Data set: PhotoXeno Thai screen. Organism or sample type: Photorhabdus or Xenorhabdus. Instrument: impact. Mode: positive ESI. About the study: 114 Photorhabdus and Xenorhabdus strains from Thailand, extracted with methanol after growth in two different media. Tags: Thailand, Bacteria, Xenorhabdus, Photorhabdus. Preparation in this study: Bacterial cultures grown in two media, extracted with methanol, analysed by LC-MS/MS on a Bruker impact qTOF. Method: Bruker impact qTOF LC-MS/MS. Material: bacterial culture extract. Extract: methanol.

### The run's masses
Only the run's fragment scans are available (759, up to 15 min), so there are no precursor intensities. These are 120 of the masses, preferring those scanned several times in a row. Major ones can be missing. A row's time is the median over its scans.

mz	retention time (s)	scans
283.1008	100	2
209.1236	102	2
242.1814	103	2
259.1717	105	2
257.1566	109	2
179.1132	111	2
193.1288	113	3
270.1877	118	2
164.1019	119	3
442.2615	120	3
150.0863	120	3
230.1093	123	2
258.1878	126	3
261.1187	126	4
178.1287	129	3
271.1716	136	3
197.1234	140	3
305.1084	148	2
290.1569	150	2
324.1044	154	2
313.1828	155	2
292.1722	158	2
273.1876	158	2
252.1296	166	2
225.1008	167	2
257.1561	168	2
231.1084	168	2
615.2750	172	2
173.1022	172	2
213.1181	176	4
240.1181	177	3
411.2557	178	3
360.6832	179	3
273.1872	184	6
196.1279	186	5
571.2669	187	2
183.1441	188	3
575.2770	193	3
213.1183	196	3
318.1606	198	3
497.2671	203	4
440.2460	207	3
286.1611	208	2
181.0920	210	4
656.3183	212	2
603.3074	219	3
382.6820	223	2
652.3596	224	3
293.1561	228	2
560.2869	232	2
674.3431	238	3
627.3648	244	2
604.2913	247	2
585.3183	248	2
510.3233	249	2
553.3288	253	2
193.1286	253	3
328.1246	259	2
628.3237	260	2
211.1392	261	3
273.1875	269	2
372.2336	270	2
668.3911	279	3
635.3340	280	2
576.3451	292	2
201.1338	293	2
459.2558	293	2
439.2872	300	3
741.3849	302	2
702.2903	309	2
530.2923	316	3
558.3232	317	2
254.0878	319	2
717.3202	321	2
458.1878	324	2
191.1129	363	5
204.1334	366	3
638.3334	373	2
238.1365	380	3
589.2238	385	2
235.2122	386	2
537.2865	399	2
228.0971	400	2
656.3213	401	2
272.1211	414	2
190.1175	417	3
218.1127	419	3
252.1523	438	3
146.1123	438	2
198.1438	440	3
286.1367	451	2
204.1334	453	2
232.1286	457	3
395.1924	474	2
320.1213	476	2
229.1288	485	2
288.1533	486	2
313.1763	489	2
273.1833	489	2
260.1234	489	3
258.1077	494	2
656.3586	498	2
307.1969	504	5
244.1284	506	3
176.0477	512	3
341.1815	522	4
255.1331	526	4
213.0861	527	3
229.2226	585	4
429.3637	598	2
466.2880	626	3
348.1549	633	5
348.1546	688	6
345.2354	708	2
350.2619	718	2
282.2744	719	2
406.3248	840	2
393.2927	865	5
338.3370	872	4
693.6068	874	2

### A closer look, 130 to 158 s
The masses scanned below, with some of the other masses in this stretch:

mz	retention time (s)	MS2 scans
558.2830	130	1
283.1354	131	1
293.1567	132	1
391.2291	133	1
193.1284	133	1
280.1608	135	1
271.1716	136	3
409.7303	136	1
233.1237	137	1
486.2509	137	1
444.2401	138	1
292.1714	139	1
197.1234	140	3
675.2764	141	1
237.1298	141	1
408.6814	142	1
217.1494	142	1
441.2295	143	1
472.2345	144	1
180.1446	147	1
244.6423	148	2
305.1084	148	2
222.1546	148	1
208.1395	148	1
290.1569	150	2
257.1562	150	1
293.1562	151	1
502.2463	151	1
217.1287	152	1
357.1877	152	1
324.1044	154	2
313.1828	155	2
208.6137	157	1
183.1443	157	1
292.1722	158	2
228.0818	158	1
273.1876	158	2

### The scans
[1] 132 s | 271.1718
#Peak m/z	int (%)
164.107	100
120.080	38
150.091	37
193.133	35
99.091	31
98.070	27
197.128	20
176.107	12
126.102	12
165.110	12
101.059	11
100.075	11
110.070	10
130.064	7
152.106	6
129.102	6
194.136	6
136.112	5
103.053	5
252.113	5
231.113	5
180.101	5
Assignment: Small ions: 99.091 C5H11N2+.

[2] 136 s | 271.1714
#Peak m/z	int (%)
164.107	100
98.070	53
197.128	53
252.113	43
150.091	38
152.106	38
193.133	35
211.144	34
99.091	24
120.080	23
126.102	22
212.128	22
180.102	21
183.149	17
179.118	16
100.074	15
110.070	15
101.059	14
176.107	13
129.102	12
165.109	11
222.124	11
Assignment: Small ions: 99.091 C5H11N2+.

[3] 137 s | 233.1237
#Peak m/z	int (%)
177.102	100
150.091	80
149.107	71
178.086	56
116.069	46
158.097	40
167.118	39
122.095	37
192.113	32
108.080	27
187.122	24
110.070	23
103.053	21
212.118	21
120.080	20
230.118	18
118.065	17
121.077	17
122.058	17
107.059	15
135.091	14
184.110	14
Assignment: Small ions: 116.069 C5H10NO2+.

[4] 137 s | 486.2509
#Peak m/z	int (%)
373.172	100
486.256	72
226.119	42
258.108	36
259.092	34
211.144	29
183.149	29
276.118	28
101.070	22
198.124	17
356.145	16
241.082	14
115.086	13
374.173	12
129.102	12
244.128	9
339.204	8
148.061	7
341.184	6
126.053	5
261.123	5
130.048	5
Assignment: Likely formula C21H35N5O8 ([M+H]+, ion C21H36N5O8+). (p = 0.98). Class: Polypeptides.
Structure candidates for C21H35N5O8 [M+H]+, most likely first:
  CCC(C)C(N)C(=O)N1CCCC1C(=O)NC(CCC(N)=O)C(=O)NC(CCC(=O)O)C(=O)O (in silico): 0.11
  CC(C)CC(N)C(=O)N1CCCC1C(=O)NC(CCC(N)=O)C(=O)NC(CCC(=O)O)C(=O)O (in silico): 0.06
  none of these: 0.83
Peak assignments:
  486.256 C21H36N5O8+ (precursor)
  244.128 C10H18N3O4+
  226.119 C10H16N3O3+
  198.124 C9H16N3O2+
  183.149 C10H19N2O+
  130.048 C5H8NO3+
  129.102 C6H13N2O+
  126.053 C6H8NO2+
  115.086 C5H11N2O+
  101.070 C4H9N2O+

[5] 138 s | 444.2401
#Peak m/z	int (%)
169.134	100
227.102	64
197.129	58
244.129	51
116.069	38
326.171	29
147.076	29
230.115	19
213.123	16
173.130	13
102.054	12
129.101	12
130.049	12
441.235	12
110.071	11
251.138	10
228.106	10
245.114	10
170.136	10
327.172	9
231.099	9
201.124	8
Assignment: Likely formula C19H33N5O7 ([M+H]+, ion C19H34N5O7+). (p = 0.87).
Peak assignments:
  326.171 C15H24N3O5+ (C4H10N2O2 lost)
  251.138 C13H19N2O3+ (C6H15N3O4 lost)
  245.114 C10H17N2O5+ (C9H17N3O2 lost)
  244.129 C10H18N3O4+
  231.099 C14H15O3+
  227.102 C10H15N2O4+
  213.123 C10H17N2O3+
  197.129 C10H17N2O2+
  173.130 C13H17+
  169.134 C9H17N2O+
  147.076 C5H11N2O3+
  130.049 C5H8NO3+
  129.101 C6H13N2O+
  116.069 C5H10NO2+
  110.071 C5H8N3+
  102.054 C4H8NO2+

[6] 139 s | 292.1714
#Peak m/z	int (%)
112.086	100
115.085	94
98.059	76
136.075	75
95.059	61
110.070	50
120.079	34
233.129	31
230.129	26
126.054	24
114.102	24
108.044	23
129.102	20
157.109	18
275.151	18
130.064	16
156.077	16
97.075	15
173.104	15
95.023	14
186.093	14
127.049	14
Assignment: Small ions: 115.085 C5H11N2O+.

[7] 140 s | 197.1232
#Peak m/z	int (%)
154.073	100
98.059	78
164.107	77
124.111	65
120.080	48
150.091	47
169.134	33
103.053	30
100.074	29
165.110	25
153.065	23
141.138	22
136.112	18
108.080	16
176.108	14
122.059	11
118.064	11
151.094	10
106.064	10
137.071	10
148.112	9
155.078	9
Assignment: Small ions: 141.138 C8H17N2+.

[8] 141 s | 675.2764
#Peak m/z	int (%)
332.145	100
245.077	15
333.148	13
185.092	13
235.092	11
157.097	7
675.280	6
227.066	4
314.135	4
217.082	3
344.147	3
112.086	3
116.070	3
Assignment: Ion formula C27H43N6O14+; adduct and structure open. (p = 0.99). Class: Polypeptides.
Peak assignments:
  675.280 C27H43N6O14+ (precursor)
  185.092 C8H13N2O3+
  157.097 C7H13N2O2+

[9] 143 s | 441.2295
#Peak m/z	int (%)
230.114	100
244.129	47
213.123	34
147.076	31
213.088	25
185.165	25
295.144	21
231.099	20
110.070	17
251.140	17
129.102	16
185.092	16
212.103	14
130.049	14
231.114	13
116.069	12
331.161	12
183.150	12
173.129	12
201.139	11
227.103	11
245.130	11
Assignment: Likely formula C20H32N4O7 ([M+H]+, ion C20H33N4O7+). A better scan would help confirm this. (p = 0.89).
Peak assignments:
  295.144 C18H19N2O2+
  231.099 C14H15O3+
  213.123 C10H17N2O3+
  201.139 C13H17N2+
  185.165 C10H21N2O+
  185.092 C8H13N2O3+
  183.150 C10H19N2O+
  173.129 C8H17N2O2+
  147.076 C5H11N2O3+
  130.049 C5H8NO3+
  129.102 C6H13N2O+
  116.069 C5H10NO2+
  110.070 C5H8N3+

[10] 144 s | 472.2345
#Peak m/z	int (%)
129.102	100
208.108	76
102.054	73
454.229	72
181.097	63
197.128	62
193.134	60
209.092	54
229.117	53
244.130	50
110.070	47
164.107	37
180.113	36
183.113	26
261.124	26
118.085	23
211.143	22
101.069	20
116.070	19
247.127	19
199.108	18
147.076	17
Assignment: Small ions: 118.085 C5H12NO2+, 116.070 C5H10NO2+, 102.054 C4H8NO2+, 101.069 C4H9N2O+.

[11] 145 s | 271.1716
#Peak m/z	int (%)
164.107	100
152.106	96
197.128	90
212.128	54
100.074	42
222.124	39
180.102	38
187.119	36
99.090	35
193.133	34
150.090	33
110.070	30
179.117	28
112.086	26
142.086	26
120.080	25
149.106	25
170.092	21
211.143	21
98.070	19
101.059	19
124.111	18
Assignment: Small ions: 99.090 C5H11N2+.

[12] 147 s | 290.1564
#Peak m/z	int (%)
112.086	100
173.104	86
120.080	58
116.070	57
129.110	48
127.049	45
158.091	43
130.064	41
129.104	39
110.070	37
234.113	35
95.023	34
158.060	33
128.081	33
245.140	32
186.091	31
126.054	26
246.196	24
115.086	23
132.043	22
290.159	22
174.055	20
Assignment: Ranked ion formulas (unconfirmed): C13H24NO6+ 0.24. Small ions: 116.070 C5H10NO2+, 115.086 C5H11N2O+.

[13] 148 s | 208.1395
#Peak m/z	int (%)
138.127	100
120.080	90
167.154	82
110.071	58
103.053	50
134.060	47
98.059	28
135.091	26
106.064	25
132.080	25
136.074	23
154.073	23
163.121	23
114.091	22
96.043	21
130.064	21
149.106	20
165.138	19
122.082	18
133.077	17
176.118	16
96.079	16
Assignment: No confident match or formula.

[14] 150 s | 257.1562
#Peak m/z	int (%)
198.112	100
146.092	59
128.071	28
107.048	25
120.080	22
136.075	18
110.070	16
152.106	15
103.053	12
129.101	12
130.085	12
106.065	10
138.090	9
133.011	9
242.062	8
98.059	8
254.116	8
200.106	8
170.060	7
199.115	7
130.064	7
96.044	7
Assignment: Ranked ion formulas (unconfirmed): C11H21N4O3+ 0.42.

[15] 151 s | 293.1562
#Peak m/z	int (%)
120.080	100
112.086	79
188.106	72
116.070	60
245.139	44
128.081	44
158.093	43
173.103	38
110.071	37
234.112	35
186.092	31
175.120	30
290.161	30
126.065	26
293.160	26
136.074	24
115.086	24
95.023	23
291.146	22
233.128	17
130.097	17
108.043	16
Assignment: Small ions: 116.070 C5H10NO2+, 115.086 C5H11N2O+.

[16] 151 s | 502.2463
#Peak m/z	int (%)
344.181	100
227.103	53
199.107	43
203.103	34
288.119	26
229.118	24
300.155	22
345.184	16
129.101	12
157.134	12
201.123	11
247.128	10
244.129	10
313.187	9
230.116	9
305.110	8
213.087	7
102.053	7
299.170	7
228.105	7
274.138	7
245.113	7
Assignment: Likely formula C21H35N5O9 ([M+H]+, ion C21H36N5O9+). (p = 0.83).
Structure candidates for C21H35N5O9 [M+H]+, most likely first:
  CC(N)C(=O)NC(CO)C(=O)N1CCCC1C(=O)NC(CCC(=O)O)C(=O)NC(C(=O)O)C(C)C (in silico): 0.10
  none of these: 0.90
Peak assignments:
  305.110 C10H17N4O7+ (C11H19NO2 lost)
  299.170 C13H23N4O4+
  288.119 C11H18N3O6+
  274.138 C11H20N3O5+
  247.128 C10H19N2O5+
  245.113 C10H17N2O5+
  230.116 C14H16NO2+
  229.118 C10H17N2O4+
  213.087 C9H13N2O4+
  203.103 C8H15N2O4+
  201.123 C9H17N2O3+
  199.107 C9H15N2O3+
  157.134 C8H17N2O+
  129.101 C6H13N2O+
  102.053 C4H8NO2+

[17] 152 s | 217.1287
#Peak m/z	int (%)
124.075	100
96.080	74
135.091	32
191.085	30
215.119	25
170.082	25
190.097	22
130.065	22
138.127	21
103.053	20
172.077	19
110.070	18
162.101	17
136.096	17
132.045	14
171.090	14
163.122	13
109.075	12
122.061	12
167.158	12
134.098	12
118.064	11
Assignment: Small ions: 138.127 C9H16N+.

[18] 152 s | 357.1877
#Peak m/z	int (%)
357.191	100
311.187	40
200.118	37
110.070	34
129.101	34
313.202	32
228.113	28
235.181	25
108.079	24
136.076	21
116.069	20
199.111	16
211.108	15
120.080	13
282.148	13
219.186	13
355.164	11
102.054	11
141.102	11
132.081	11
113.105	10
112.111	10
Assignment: Small ions: 116.069 C5H10NO2+, 113.105 C6H13N2+, 112.111 C7H14N+, 102.054 C4H8NO2+.

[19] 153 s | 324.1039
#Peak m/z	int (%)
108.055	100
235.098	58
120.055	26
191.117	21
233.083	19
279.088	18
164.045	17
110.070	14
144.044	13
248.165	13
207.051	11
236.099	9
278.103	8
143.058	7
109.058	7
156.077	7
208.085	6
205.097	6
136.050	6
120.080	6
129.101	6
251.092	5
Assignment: Reads as calcium adduct ion (CaC15H24O3S+). (p = 0.56)

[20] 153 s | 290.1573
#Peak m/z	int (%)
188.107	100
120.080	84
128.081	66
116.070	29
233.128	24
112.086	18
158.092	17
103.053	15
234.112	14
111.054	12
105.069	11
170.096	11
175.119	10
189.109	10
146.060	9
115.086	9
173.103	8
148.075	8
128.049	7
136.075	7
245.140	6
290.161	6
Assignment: Ranked ion formulas (unconfirmed): C13H24NO6+ 0.53. The first would be C13H23NO6 as [M+H]+. If C13H24NO6+: fragment formulas: 245.140 C12H21O5+, 188.107 C12H14NO+, 170.096 C12H12N+, 148.075 C9H10NO+, 146.060 C9H8NO+, 136.075 C8H10NO+, 128.049 C9H6N+, 116.070 C5H10NO2+, 105.069 C8H9+, 103.053 C8H7+.

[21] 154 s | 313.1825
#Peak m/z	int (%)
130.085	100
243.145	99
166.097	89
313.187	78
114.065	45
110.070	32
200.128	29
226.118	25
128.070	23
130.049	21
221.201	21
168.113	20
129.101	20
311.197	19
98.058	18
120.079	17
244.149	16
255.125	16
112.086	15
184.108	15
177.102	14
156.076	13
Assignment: No annotation.

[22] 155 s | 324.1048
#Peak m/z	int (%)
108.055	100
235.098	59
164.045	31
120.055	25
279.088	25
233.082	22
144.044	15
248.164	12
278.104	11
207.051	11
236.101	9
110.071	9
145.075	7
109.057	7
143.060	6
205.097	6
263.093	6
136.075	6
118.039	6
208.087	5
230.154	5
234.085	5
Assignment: Reads as calcium adduct ion (CaC15H24O3S+). (p = 0.56)

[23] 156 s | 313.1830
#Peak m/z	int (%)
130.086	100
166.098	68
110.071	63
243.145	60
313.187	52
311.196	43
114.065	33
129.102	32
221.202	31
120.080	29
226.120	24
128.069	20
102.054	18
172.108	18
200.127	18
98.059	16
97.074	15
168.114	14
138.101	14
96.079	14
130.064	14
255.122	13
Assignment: Small ions: 102.054 C4H8NO2+.

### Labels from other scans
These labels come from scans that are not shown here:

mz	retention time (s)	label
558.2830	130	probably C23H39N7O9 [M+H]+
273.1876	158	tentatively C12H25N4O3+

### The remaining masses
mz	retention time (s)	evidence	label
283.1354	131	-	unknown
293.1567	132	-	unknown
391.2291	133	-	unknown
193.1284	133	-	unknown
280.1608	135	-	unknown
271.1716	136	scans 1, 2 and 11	unknown
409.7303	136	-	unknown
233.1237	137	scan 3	unknown
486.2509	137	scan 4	probably C21H35N5O8 [M+H]+
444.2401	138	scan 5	probably C19H33N5O7 [M+H]+
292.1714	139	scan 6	unknown
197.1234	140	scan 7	unknown
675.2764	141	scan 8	C27H43N6O14+
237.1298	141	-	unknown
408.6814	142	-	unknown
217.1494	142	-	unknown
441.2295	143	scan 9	probably C20H32N4O7 [M+H]+
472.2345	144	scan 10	unknown
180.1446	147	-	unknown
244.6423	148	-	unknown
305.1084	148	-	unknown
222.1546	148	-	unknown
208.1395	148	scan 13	unknown
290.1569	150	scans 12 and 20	unknown
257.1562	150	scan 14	unknown
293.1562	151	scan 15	unknown
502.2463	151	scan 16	probably C21H35N5O9 [M+H]+
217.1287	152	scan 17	unknown
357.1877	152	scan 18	unknown
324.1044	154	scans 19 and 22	probably a calcium adduct ion
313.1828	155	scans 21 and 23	unknown
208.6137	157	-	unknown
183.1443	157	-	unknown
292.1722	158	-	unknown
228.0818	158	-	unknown